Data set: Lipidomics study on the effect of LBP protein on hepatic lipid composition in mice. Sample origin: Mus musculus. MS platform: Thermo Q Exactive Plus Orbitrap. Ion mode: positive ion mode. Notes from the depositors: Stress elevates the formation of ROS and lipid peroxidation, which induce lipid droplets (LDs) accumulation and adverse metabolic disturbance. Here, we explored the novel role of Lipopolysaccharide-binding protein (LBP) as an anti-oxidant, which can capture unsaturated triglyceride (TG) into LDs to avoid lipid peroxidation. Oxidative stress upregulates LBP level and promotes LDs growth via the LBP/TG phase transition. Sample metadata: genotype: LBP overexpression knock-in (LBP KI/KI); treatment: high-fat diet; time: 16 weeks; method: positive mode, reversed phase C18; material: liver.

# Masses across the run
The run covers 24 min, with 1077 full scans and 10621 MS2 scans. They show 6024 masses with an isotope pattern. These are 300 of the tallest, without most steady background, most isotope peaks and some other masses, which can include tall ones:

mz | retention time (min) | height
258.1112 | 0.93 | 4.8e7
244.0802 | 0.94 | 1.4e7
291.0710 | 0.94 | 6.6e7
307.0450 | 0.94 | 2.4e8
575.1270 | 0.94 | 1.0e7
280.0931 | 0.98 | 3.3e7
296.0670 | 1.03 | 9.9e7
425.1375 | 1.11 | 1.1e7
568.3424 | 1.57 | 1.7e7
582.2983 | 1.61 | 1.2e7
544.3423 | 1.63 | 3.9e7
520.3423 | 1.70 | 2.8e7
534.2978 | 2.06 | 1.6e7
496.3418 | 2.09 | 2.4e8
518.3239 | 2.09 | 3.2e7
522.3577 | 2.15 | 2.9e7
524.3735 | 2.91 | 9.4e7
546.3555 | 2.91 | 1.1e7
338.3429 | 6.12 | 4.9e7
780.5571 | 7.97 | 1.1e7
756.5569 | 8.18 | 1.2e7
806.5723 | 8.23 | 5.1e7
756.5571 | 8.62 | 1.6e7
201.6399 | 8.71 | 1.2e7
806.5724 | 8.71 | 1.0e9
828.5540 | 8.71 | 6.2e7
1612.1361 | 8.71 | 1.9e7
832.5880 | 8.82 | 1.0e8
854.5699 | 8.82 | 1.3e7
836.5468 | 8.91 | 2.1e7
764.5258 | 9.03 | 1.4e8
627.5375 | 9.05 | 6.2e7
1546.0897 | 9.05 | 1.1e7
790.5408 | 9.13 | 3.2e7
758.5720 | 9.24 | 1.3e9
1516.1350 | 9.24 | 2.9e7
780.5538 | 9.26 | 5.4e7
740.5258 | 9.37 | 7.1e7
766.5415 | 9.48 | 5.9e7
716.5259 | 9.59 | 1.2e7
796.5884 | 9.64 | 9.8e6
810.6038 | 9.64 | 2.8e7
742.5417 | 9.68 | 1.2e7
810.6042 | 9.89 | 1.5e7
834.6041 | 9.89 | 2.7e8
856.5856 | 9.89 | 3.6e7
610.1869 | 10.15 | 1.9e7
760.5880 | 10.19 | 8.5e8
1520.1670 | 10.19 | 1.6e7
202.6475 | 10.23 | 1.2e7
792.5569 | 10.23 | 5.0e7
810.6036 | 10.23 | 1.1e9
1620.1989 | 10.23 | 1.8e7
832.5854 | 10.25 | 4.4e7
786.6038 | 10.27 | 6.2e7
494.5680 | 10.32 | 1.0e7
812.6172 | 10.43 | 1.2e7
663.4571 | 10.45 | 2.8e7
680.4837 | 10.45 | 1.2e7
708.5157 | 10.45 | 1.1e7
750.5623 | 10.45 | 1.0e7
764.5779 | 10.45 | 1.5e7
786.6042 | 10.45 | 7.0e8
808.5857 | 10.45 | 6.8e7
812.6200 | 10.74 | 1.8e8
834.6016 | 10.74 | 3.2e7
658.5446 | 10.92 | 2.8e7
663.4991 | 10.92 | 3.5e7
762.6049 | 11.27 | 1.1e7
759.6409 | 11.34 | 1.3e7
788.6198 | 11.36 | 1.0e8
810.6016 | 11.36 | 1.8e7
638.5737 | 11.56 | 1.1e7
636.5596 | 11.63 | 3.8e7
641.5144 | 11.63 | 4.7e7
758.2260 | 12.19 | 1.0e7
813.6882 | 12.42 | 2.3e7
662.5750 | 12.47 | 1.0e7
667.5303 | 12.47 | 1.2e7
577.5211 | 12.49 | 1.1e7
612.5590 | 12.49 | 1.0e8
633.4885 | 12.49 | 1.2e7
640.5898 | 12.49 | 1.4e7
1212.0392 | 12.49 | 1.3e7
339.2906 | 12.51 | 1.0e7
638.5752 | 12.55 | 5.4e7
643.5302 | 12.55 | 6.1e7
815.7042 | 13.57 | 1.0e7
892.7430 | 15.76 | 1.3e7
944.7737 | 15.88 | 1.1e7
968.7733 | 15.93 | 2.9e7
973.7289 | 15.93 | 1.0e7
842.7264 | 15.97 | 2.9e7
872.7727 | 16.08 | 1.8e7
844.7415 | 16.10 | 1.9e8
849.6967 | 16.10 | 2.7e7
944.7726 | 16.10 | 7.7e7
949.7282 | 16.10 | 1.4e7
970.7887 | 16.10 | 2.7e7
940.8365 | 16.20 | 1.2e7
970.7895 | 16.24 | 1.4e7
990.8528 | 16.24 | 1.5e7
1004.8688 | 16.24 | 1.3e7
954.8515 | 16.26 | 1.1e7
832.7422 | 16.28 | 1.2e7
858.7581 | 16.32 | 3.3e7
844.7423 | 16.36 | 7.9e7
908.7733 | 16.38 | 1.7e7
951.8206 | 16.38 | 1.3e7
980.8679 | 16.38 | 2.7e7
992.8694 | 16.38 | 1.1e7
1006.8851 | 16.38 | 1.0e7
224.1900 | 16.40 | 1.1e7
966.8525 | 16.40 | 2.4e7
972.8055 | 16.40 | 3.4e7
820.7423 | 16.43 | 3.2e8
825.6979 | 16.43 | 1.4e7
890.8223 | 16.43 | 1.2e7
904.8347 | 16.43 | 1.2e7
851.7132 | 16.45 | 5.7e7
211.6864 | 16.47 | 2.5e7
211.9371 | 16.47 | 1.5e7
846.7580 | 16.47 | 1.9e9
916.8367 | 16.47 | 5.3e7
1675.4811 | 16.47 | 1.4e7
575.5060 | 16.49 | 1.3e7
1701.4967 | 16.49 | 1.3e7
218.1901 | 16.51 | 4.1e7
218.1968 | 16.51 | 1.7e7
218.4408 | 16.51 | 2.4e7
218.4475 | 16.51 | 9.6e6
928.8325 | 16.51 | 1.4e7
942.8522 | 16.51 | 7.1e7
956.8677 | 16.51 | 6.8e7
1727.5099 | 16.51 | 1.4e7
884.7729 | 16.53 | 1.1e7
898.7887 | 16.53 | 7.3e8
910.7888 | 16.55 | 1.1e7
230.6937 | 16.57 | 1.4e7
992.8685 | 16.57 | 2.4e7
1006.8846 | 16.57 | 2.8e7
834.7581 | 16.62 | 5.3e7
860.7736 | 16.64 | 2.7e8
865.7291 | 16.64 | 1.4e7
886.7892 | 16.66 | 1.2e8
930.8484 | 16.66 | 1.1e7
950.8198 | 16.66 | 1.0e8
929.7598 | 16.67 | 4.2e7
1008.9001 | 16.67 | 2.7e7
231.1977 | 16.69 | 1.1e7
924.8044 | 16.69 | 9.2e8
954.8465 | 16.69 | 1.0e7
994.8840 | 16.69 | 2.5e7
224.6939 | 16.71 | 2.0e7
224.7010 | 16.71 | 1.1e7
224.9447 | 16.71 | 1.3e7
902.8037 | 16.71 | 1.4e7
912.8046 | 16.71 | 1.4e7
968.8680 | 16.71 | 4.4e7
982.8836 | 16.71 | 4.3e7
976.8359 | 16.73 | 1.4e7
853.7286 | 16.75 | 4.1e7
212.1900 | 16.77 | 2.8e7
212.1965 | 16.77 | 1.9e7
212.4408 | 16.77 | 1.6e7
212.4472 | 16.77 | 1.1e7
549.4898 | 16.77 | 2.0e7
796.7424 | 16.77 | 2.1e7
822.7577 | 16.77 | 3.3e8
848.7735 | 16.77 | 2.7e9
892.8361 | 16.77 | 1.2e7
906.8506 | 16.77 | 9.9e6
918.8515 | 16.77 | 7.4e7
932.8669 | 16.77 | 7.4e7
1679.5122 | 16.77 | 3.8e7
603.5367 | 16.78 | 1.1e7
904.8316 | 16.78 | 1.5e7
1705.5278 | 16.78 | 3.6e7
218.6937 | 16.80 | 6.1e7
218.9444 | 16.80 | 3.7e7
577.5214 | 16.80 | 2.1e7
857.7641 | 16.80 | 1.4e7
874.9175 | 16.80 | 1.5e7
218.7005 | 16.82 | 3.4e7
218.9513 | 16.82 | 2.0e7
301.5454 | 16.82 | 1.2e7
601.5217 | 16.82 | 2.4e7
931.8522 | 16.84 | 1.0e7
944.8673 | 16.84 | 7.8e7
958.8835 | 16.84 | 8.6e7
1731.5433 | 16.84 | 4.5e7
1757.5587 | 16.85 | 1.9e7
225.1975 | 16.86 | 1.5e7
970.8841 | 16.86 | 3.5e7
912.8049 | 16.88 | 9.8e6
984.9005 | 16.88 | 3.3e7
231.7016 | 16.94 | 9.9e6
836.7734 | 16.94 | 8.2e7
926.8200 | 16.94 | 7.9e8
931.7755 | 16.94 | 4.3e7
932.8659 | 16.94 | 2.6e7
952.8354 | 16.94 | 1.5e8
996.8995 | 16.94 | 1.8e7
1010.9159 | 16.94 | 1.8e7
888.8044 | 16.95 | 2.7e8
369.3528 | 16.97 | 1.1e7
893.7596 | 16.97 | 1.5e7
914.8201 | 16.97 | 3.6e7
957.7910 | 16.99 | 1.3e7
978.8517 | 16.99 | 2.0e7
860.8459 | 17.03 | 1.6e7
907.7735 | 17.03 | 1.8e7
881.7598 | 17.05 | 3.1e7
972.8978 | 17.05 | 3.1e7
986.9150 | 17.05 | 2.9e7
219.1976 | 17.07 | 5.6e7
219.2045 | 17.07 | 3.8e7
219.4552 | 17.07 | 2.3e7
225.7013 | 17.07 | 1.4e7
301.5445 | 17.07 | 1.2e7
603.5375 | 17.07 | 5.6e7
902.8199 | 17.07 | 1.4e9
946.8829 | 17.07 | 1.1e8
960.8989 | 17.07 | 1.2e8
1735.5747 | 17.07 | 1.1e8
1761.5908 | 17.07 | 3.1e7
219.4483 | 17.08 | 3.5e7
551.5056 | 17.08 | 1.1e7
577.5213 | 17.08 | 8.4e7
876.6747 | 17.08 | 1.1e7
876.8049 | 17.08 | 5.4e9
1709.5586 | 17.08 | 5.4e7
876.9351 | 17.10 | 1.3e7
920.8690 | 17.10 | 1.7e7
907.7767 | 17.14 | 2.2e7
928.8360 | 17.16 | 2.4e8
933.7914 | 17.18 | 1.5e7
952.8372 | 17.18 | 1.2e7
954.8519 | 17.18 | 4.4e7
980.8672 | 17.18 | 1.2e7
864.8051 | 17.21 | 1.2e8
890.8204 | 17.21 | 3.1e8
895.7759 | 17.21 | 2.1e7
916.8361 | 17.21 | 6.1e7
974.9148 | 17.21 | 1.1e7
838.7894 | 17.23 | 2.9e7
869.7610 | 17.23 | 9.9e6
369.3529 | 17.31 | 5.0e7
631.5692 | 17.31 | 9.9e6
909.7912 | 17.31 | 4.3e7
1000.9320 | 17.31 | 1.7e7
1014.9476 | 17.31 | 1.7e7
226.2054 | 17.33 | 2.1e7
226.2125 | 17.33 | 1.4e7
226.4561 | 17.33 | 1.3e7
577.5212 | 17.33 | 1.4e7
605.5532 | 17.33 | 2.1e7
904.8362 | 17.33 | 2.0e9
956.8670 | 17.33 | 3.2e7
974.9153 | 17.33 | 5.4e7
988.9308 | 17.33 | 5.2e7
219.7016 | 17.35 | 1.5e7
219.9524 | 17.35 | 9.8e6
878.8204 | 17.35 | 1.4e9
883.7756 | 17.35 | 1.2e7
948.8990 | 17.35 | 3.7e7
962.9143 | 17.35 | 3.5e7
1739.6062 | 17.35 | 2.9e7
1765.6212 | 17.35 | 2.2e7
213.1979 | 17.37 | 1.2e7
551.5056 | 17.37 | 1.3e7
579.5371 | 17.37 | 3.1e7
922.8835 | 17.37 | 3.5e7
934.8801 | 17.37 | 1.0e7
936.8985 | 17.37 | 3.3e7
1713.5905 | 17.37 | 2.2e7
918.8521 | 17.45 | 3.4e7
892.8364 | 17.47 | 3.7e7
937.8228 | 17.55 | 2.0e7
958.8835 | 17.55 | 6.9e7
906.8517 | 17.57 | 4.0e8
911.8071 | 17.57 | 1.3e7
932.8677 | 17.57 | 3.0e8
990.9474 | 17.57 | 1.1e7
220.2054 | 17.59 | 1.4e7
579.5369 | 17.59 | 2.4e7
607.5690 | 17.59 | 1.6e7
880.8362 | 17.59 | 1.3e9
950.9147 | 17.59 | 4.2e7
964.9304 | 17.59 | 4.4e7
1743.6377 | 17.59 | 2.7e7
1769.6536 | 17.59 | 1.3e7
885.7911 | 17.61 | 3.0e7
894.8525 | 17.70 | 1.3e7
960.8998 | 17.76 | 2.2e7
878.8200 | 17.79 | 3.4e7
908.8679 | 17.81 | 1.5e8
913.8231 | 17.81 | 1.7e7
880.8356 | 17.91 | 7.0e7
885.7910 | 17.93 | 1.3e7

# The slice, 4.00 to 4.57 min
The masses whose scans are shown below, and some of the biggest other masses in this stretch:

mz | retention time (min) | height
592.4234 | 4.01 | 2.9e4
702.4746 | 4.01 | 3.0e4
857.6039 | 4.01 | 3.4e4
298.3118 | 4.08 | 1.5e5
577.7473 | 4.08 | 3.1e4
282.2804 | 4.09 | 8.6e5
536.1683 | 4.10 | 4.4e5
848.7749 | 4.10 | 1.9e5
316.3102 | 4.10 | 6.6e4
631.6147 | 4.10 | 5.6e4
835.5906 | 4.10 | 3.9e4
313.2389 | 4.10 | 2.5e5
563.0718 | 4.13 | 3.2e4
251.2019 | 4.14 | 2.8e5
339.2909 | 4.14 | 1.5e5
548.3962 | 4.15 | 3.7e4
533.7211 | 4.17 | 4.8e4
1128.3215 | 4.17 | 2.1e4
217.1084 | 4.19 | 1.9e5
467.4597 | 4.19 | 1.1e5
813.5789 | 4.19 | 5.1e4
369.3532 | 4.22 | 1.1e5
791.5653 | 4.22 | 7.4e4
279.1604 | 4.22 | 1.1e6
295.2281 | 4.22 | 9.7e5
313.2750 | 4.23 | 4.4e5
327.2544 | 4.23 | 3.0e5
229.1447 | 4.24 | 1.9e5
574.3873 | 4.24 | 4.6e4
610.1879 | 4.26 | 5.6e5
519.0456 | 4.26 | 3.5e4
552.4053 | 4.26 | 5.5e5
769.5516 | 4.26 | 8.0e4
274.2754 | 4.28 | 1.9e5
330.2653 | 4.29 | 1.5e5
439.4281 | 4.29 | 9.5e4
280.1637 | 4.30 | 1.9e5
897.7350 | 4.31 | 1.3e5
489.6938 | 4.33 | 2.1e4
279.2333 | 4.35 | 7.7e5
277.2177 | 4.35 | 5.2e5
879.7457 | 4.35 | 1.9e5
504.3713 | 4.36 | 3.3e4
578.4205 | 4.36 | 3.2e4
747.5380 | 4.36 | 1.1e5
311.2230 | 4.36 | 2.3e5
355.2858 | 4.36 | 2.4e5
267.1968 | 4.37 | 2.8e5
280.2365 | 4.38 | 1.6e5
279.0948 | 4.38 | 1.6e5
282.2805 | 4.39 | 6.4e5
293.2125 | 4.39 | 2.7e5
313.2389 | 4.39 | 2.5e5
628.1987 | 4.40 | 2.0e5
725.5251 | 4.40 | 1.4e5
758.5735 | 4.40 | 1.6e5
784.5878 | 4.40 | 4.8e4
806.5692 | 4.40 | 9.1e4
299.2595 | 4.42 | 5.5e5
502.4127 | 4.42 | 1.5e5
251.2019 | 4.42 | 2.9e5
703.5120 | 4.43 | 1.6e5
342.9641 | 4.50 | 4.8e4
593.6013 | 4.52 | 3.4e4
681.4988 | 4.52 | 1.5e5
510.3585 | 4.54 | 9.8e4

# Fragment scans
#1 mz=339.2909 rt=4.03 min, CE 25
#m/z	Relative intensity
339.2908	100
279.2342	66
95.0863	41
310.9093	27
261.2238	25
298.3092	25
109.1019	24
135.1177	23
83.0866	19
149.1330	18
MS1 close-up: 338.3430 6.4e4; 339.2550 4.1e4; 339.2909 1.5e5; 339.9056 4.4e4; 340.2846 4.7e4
Tentative composition C21H39O3+. May be an in-source fragment. Estimated probability 0.88.
Peaks: 83.0866: C6H11+ | 95.0863: C7H11+ | 109.1019: C8H13+ | 135.1177: C10H15+ | 149.1330: C11H17+ | 261.2238: C18H29O+ | 279.2342: C18H31O2+ (C3H8O lost) | 339.2908: C21H39O3+ (precursor)

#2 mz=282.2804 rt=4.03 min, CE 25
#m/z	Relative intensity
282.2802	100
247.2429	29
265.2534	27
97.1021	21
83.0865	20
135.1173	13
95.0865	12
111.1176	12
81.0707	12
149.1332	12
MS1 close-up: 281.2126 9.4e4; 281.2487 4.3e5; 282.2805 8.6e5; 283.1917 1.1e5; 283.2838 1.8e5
Ion formula C18H36NO+; adduct and structure open. Estimated probability 1.00. Class: Fatty Acyls.
Peaks: 81.0707: C6H9+ | 83.0865: C6H11+ | 95.0865: C7H11+ | 97.1021: C7H13+ | 111.1176: C8H15+ | 135.1173: C10H15+ | 149.1332: C11H17+ | 282.2802: C18H36NO+ (precursor)

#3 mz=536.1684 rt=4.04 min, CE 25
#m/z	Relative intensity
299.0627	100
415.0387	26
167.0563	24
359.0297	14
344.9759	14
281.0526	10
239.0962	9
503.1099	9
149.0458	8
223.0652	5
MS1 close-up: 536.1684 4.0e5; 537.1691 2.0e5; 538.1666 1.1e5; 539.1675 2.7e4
Reads as siloxane background ion. Estimated probability 0.95.

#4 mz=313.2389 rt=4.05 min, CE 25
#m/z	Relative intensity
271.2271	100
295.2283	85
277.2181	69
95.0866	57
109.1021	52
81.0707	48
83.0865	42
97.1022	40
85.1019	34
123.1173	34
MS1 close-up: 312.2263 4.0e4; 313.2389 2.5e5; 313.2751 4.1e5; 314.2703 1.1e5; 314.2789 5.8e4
Ion formula C18H33O4+; adduct and structure open. Estimated probability 0.95. The spectrum may be mixed.
Peaks: 81.0707: C6H9+ | 83.0865: C6H11+ | 85.1019: C6H13+ | 95.0866: C7H11+ | 97.1022: C7H13+ | 109.1021: C8H13+ | 123.1173: C9H15+ | 277.2181: C18H29O2+ (2 H2O lost) | 295.2283: C18H31O3+ (H2O lost)

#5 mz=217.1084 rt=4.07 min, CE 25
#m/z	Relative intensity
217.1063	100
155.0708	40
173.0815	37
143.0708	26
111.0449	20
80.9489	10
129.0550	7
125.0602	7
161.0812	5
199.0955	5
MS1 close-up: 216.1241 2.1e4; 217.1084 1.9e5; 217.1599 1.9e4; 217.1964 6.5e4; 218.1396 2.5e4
By mass alone: 111.0449 C6H7O2+. No formula scored well. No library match.

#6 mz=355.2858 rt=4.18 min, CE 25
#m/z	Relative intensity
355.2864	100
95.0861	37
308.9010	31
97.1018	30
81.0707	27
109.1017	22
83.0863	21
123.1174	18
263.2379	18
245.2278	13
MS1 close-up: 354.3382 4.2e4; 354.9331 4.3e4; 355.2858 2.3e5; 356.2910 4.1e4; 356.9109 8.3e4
Ion formula C21H39O4+; adduct and structure open. Estimated probability 0.99.
Peaks: 81.0707: C6H9+ | 83.0863: C6H11+ | 95.0861: C7H11+ | 97.1018: C7H13+ | 109.1017: C8H13+ | 123.1174: C9H15+ | 245.2278: C18H29+ | 355.2864: C21H39O4+ (precursor)

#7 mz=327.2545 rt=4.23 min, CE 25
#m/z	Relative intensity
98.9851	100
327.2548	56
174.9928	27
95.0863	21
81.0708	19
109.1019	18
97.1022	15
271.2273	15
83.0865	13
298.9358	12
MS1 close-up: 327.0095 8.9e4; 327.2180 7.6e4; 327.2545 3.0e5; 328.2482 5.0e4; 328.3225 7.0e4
Ion formula C19H35O4+; adduct and structure open. A better scan would help confirm this.

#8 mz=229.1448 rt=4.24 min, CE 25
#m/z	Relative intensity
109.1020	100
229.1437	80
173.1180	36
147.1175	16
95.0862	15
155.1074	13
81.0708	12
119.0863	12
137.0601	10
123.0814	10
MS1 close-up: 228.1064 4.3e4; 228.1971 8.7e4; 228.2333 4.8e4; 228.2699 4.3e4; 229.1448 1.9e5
By mass alone: 123.0814 C8H11O+, 109.1020 C8H13+, 95.0862 C7H11+, 81.0708 C6H9+. No formula scored well. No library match.

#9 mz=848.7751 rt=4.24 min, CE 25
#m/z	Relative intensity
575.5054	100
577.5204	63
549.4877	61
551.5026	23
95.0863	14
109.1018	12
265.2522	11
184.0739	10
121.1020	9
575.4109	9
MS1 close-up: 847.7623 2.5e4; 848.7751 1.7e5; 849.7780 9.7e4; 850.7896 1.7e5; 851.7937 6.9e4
Ion formula C53H102NO6+; adduct and structure open.

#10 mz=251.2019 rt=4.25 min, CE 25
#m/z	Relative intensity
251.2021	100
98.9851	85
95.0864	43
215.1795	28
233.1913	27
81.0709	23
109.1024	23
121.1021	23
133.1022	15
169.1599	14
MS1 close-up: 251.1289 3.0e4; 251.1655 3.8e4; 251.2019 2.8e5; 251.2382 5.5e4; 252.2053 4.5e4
Ion formula C16H27O2+; adduct and structure open. Estimated probability 1.00.
Peaks: 81.0709: C6H9+ | 95.0864: C7H11+ | 109.1024: C8H13+ | 133.1022: C10H13+ | 169.1599: C11H21O+ (C5H6O lost) | 233.1913: C16H25O+ (H2O lost) | 251.2021: C16H27O2+ (precursor)

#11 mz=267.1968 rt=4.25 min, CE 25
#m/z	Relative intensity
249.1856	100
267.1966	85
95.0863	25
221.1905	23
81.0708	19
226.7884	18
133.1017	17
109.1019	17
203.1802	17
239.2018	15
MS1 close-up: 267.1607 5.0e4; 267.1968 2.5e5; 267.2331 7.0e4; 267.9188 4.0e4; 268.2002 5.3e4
Ion formula C16H27O3+; adduct and structure open. Estimated probability 1.00.
Peaks: 81.0708: C6H9+ | 95.0863: C7H11+ | 109.1019: C8H13+ | 133.1017: C10H13+ | 203.1802: C15H23+ (CH2O2 + H2O lost) | 239.2018: C15H27O2+ (CO lost) | 267.1966: C16H27O3+ (precursor)

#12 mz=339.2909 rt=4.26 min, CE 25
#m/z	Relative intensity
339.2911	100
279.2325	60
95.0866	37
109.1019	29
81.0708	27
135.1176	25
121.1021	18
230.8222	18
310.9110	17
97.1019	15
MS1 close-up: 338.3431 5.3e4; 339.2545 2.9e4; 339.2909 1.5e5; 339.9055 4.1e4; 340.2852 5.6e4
Tentative composition C21H39O3+. May be an in-source fragment. Estimated probability 0.62.
Peaks: 81.0708: C6H9+ | 95.0866: C7H11+ | 97.1019: C7H13+ | 109.1019: C8H13+ | 135.1176: C10H15+ | 339.2911: C21H39O3+ (precursor)

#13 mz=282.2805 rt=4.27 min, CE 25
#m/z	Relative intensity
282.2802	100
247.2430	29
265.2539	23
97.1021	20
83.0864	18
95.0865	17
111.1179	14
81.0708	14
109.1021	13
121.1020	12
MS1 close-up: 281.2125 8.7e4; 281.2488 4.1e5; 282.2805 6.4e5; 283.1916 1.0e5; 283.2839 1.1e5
Ion formula C18H36NO+; adduct and structure open. Estimated probability 1.00. Class: Fatty Acyls.
Peaks: 81.0708: C6H9+ | 83.0864: C6H11+ | 95.0865: C7H11+ | 97.1021: C7H13+ | 109.1021: C8H13+ | 111.1179: C8H15+ | 265.2539: C18H33O+ (NH3 lost) | 282.2802: C18H36NO+ (precursor)

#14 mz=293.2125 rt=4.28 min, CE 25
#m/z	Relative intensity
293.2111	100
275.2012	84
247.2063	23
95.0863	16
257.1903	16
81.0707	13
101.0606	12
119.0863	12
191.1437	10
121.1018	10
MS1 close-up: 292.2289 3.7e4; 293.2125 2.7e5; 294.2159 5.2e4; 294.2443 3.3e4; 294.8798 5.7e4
By mass alone: 119.0863 C9H11+, 101.0606 C5H9O2+, 95.0863 C7H11+, 81.0707 C6H9+. No formula scored well. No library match.

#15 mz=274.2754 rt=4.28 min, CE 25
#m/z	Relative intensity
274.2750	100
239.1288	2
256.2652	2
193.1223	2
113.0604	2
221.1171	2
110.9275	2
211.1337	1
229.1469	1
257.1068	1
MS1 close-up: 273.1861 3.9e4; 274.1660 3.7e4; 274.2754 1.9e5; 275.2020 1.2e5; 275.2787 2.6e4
Tentative composition C16H36NO2+.

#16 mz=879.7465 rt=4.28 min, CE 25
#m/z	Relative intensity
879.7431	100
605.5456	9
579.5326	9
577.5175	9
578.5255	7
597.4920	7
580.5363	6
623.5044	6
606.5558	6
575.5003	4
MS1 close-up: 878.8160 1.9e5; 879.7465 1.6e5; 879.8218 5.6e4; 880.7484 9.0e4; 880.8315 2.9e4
No formula scored well. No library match.

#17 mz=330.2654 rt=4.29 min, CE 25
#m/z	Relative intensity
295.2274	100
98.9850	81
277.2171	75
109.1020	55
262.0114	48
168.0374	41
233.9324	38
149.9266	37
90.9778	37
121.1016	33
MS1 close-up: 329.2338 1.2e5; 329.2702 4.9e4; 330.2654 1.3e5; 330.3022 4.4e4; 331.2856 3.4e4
Tentative composition C18H36NO4+. The spectrum may be mixed.

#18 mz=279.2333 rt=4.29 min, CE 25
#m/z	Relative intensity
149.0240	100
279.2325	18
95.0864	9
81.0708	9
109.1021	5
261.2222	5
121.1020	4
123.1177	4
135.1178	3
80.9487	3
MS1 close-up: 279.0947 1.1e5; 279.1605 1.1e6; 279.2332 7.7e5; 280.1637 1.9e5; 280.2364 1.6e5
Ion formula C18H31O2+; adduct and structure open. Some main peaks are unassigned, so the spectrum may be mixed. The spectrum may be mixed.

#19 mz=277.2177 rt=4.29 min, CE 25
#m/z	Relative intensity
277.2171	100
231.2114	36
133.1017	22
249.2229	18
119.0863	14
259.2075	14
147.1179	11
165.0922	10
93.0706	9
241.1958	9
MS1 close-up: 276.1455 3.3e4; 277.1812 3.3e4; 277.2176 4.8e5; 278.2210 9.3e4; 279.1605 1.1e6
Ion formula C18H29O2+; adduct and structure open. Estimated probability 1.00.
Peaks: 93.0706: C7H9+ | 119.0863: C9H11+ | 133.1017: C10H13+ | 147.1179: C11H15+ | 165.0922: C10H13O2+ | 249.2229: C17H29O+ (CO lost) | 259.2075: C18H27O+ (H2O lost) | 277.2171: C18H29O2+ (precursor)

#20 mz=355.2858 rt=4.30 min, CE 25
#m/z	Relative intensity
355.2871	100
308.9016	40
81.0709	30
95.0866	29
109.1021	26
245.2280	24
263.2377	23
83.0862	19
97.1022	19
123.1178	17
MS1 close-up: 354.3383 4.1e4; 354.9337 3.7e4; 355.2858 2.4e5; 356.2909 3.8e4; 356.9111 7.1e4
Ion formula C21H39O4+; adduct and structure open. Estimated probability 0.99.
Peaks: 81.0709: C6H9+ | 83.0862: C6H11+ | 95.0866: C7H11+ | 97.1022: C7H13+ | 109.1021: C8H13+ | 123.1178: C9H15+ | 245.2280: C18H29+ | 355.2871: C21H39O4+ (precursor)

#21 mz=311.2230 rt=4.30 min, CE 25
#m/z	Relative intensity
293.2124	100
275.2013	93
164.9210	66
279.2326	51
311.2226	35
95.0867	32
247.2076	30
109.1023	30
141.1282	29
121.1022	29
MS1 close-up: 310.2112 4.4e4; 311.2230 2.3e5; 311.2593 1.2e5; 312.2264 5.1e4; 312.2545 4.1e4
Tentative composition C18H31O4+. Estimated probability 0.90.
Peaks: 95.0867: C7H11+ | 109.1023: C8H13+ | 141.1282: C9H17O+ | 247.2076: C17H27O+ (CH2O2 + H2O lost) | 293.2124: C18H29O3+ (H2O lost) | 311.2226: C18H31O4+ (precursor)

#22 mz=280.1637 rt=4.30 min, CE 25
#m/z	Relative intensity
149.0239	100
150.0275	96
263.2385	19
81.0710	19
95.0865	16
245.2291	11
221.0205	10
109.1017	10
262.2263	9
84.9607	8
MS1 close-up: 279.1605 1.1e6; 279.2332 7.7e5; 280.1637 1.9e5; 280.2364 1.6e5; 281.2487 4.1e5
[M+H]+ of C16H22O4; a weak lead is Butyl isobutyl phthalate, CCCCOC(=O)c1ccccc1C(=O)OCC(C)C or something close to it. Estimated probability 0.50. Class: Benzene and substituted derivatives. The selected precursor is its M+1 isotope peak. The spectrum may be mixed.

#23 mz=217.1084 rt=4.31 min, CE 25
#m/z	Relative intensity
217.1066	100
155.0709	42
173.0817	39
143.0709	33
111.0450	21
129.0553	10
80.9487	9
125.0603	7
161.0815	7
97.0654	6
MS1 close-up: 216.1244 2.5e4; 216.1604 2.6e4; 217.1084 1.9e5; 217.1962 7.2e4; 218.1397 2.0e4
By mass alone: 111.0450 C6H7O2+, 97.0654 C6H9O+. No formula scored well. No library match.

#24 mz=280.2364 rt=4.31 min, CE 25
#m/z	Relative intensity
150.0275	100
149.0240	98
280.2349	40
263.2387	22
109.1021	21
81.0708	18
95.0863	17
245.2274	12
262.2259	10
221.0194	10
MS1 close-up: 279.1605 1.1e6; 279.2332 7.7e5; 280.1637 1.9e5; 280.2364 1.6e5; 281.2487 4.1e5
Ion formula C18H31O2+; adduct and structure open. The selected precursor is its M+1 isotope peak. The spectrum may be mixed.

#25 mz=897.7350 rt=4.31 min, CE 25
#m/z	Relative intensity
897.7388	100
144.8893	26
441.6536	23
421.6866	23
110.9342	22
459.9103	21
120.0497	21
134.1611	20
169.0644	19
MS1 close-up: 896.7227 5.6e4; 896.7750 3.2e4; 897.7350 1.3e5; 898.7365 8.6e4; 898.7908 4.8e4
Ion formula C55H102KO6+; adduct and structure open. This ion alone may not settle the call. Some main peaks are unassigned, so the spectrum may be mixed.

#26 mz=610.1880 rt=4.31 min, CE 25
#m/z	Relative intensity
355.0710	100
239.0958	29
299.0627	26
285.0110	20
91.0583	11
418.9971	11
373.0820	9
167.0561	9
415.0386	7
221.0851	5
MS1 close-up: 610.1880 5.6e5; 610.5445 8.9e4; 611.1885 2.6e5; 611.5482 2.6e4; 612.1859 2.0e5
Reads as siloxane background ion. Estimated probability 0.95.

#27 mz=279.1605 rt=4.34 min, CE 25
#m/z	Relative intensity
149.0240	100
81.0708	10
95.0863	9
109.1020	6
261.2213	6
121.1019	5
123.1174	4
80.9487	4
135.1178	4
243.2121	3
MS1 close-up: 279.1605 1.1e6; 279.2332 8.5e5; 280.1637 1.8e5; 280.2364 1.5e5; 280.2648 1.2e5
Ion C16H23O4+, likely [M+H]+ of C16H22O4; structure open. Estimated probability 0.96. Class: Benzene and substituted derivatives. The spectrum may be mixed.
Peaks: 81.0708: C6H9+ | 95.0863: C7H11+ | 109.1020: C8H13+ | 123.1174: C9H15+ | 149.0240: C8H5O3+

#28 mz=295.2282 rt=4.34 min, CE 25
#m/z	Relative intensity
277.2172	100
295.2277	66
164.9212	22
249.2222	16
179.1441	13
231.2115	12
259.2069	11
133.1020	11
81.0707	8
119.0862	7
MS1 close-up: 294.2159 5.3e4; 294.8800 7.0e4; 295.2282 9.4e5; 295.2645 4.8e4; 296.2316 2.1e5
Ion formula C18H31O3+; adduct and structure open.

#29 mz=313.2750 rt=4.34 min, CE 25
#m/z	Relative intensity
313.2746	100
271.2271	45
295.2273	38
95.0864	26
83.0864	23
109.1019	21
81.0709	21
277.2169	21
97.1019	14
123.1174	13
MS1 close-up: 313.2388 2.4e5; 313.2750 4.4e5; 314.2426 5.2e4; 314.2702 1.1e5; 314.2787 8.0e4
Ion formula C19H37O3+; adduct and structure open. May be an in-source fragment. Estimated probability 0.99.
Peaks: 81.0709: C6H9+ | 83.0864: C6H11+ | 95.0864: C7H11+ | 97.1019: C7H13+ | 109.1019: C8H13+ | 123.1174: C9H15+ | 313.2746: C19H37O3+ (precursor)

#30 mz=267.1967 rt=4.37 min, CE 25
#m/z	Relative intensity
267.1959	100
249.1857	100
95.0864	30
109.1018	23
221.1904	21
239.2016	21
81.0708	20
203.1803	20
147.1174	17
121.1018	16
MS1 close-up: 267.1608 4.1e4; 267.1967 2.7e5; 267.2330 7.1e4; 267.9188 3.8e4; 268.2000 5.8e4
Losses from the precursor: CO to 239.2016, CH2O2 + H2O to 203.1803. By mass alone: 147.1174 C11H15+, 109.1018 C8H13+, 95.0864 C7H11+, 81.0708 C6H9+. No formula scored well. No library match.

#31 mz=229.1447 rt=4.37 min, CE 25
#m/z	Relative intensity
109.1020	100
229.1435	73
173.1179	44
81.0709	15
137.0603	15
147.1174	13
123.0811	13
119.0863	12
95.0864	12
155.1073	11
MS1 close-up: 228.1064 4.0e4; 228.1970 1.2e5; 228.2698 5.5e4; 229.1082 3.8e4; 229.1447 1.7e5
By mass alone: 109.1020 C8H13+, 95.0864 C7H11+, 81.0709 C6H9+. No formula scored well. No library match.

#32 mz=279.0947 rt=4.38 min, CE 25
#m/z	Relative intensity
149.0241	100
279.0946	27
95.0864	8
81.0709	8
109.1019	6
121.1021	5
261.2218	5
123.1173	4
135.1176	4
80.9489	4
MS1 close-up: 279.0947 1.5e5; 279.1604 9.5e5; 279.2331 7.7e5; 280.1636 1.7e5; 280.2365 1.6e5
Tentative composition C18H16OP+. A better scan would help confirm this. Some main peaks are unassigned, so the spectrum may be mixed. The spectrum may be mixed.

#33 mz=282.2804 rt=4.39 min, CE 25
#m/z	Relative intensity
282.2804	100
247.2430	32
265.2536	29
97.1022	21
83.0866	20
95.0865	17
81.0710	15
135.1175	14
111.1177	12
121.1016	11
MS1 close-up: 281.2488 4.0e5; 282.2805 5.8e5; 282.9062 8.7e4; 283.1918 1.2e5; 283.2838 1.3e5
Ion formula C18H36NO+; adduct and structure open. Estimated probability 1.00. Class: Fatty Acyls.
Peaks: 81.0710: C6H9+ | 83.0866: C6H11+ | 95.0865: C7H11+ | 97.1022: C7H13+ | 111.1177: C8H15+ | 135.1175: C10H15+ | 282.2804: C18H36NO+ (precursor)

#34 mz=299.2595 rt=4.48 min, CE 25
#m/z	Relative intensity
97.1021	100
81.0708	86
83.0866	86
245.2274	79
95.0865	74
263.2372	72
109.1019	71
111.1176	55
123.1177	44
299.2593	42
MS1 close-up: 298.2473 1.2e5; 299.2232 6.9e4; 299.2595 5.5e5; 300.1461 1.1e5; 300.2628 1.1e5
Ion C18H35O3+, likely [M+H]+ of C18H34O3; structure open. Estimated probability 0.81.
Candidates for C18H34O3 [M+H]+, with the chance of each: FA 18:1+1O, CCCCCCCCC1OC1CCCCCCCC(=O)O: 0.12 | 10-Oxooctadecanoic acid, CCCCCCCCC(=O)CCCCCCCCC(=O)O: 0.05 | 12-Oxooctadecanoic acid, CCCCCCC(=O)CCCCCCCCCCC(=O)O: 0.04 | none of these: 0.79
Peaks: 81.0708: C6H9+ | 83.0866: C6H11+ | 95.0865: C7H11+ | 97.1021: C7H13+ | 109.1019: C8H13+ | 111.1176: C8H15+ | 123.1177: C9H15+ | 299.2593: C18H35O3+ (precursor)

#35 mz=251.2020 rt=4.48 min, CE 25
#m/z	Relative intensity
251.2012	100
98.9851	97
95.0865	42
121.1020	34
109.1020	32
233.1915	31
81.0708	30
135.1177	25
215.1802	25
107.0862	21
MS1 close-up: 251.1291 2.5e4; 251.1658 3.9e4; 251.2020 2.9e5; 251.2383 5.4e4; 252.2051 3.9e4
Ion formula C16H27O2+; adduct and structure open. Estimated probability 1.00.
Peaks: 81.0708: C6H9+ | 95.0865: C7H11+ | 107.0862: C8H11+ | 109.1020: C8H13+ | 135.1177: C10H15+ | 215.1802: C16H23+ (2 H2O lost) | 233.1915: C16H25O+ (H2O lost) | 251.2012: C16H27O2+ (precursor)

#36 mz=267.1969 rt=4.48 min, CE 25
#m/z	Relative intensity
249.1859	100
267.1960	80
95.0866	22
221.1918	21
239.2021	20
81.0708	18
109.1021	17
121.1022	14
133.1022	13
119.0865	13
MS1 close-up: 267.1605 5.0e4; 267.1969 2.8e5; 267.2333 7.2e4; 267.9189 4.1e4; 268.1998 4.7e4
Losses from the precursor: CO to 239.2021, CH2O2 to 221.1918. By mass alone: 133.1022 C10H13+, 119.0865 C9H11+, 109.1021 C8H13+, 95.0866 C7H11+, 81.0708 C6H9+. No formula scored well. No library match.

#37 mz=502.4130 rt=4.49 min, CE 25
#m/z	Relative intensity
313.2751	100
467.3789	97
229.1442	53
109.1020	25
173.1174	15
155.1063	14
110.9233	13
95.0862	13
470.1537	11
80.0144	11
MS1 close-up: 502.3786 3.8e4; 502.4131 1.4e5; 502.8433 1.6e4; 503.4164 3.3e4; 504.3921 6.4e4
Ion formula C28H56NO6+; adduct and structure open.

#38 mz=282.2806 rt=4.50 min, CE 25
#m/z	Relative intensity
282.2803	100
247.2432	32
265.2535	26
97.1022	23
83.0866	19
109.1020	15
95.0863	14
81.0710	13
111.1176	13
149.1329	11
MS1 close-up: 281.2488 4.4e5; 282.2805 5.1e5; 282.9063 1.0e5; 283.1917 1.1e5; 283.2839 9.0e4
Ion formula C18H36NO+; adduct and structure open. Estimated probability 1.00. Class: Fatty Acyls.
Peaks: 81.0710: C6H9+ | 83.0866: C6H11+ | 95.0863: C7H11+ | 97.1022: C7H13+ | 109.1020: C8H13+ | 111.1176: C8H15+ | 149.1329: C11H17+ | 247.2432: C18H31+ (H2O + NH3 lost) | 282.2803: C18H36NO+ (precursor)

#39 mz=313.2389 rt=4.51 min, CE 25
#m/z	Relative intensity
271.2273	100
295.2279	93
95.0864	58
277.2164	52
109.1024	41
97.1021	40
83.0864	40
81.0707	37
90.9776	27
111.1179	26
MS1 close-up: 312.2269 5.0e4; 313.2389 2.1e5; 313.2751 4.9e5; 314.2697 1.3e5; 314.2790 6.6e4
Ion formula C18H33O4+; adduct and structure open. Estimated probability 0.97. The spectrum may be mixed.
Peaks: 81.0707: C6H9+ | 83.0864: C6H11+ | 95.0864: C7H11+ | 97.1021: C7H13+ | 109.1024: C8H13+ | 111.1179: C8H15+

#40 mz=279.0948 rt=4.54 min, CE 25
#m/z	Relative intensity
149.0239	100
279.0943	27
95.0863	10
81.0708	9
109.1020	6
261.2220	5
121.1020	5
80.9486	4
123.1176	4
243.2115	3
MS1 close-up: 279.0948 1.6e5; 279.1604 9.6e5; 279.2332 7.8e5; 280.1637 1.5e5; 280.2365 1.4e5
Tentative composition C18H16OP+. This spectrum alone may not be enough to confirm it. Some main peaks are unassigned, so the spectrum may be mixed. The spectrum may be mixed.

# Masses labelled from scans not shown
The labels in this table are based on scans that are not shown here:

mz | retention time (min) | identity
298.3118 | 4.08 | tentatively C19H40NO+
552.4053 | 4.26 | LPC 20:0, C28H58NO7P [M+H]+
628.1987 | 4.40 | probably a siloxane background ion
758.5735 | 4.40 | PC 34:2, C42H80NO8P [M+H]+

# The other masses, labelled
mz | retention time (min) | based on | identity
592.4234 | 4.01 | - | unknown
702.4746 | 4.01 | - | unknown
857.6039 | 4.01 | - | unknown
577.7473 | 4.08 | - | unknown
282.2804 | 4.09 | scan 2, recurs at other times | C18H36NO+ (perhaps background, or a peak's tail)
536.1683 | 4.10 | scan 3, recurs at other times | probably a siloxane background ion (perhaps background, or a peak's tail)
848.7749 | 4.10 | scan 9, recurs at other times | probably C53H102NO6+ (perhaps background, or a peak's tail)
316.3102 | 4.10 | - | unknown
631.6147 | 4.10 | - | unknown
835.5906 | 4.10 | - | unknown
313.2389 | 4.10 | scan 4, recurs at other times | C18H33O4+ (the spectrum may be mixed) (perhaps background, or a peak's tail)
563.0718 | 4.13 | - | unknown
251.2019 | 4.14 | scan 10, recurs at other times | C16H27O2+ (perhaps background, or a peak's tail)
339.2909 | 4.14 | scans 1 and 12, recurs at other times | tentatively C21H39O3+ (perhaps background, or a peak's tail)
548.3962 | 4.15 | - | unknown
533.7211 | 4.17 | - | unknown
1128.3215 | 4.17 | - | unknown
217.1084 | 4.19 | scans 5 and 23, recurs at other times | unknown (perhaps background, or a peak's tail)
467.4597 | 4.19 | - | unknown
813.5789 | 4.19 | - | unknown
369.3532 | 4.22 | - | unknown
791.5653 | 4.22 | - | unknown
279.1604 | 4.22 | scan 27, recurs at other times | probably C16H22O4 [M+H]+ (the spectrum may be mixed) (perhaps background, or a peak's tail)
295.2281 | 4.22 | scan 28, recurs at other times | probably C18H31O3+ (perhaps background, or a peak's tail)
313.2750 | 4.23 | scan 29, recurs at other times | C19H37O3+ (perhaps background, or a peak's tail)
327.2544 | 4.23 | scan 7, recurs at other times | probably C19H35O4+ (perhaps background, or a peak's tail)
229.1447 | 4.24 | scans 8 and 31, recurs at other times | unknown (perhaps background, or a peak's tail)
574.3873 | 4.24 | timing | probably [M+Na]+ of the molecule that gives 552.4053 (LPC 20:0)
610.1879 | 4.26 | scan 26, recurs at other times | probably a siloxane background ion (perhaps background, or a peak's tail)
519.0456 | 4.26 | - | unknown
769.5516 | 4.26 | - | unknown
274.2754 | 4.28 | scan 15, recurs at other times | tentatively C16H36NO2+ (perhaps background, or a peak's tail)
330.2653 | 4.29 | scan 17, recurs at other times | tentatively C18H36NO4+ (the spectrum may be mixed) (perhaps background, or a peak's tail)
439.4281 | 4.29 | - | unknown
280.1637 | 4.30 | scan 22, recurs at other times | perhaps an isotope peak of C16H23O4+ (perhaps background, or a peak's tail)
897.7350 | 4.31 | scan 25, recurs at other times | probably C55H102KO6+ (the spectrum may be mixed) (perhaps background, or a peak's tail)
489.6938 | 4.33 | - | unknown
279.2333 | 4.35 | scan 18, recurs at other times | probably C18H31O2+ (the spectrum may be mixed) (perhaps background, or a peak's tail)
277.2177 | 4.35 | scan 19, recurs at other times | C18H29O2+ (perhaps background, or a peak's tail)
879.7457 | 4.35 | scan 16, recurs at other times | unknown (perhaps background, or a peak's tail)
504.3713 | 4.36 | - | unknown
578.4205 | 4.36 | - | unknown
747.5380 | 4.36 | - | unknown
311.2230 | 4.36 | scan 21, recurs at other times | tentatively C18H31O4+ (perhaps background, or a peak's tail)
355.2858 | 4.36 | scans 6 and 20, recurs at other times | C21H39O4+ (perhaps background, or a peak's tail)
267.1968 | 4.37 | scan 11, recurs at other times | C16H27O3+ (perhaps background, or a peak's tail)
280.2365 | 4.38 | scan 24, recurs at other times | perhaps an isotope peak of C18H31O2+ (perhaps background, or a peak's tail)
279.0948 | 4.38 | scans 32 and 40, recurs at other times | tentatively C18H16OP+ (the spectrum may be mixed) (perhaps background, or a peak's tail)
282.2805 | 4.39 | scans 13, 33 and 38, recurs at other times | C18H36NO+ (perhaps background, or a peak's tail)
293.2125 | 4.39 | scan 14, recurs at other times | unknown (perhaps background, or a peak's tail)
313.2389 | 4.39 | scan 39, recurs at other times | C18H33O4+ (the spectrum may be mixed) (perhaps background, or a peak's tail)
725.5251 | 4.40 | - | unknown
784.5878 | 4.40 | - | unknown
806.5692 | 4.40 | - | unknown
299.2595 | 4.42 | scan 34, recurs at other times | probably C18H34O3 [M+H]+ (perhaps background, or a peak's tail)
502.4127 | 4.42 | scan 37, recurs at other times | probably C28H56NO6+ (perhaps background, or a peak's tail)
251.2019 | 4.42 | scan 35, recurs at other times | C16H27O2+ (perhaps background, or a peak's tail)
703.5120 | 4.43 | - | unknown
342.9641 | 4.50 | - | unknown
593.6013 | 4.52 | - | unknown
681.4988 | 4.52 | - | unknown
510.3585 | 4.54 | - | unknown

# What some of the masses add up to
- At 4.26 min, 2 masses probably come from one molecule, LPC 20:0 (C28H58NO7P): 552.4053 [M+H]+ and 574.3873 [M+Na]+.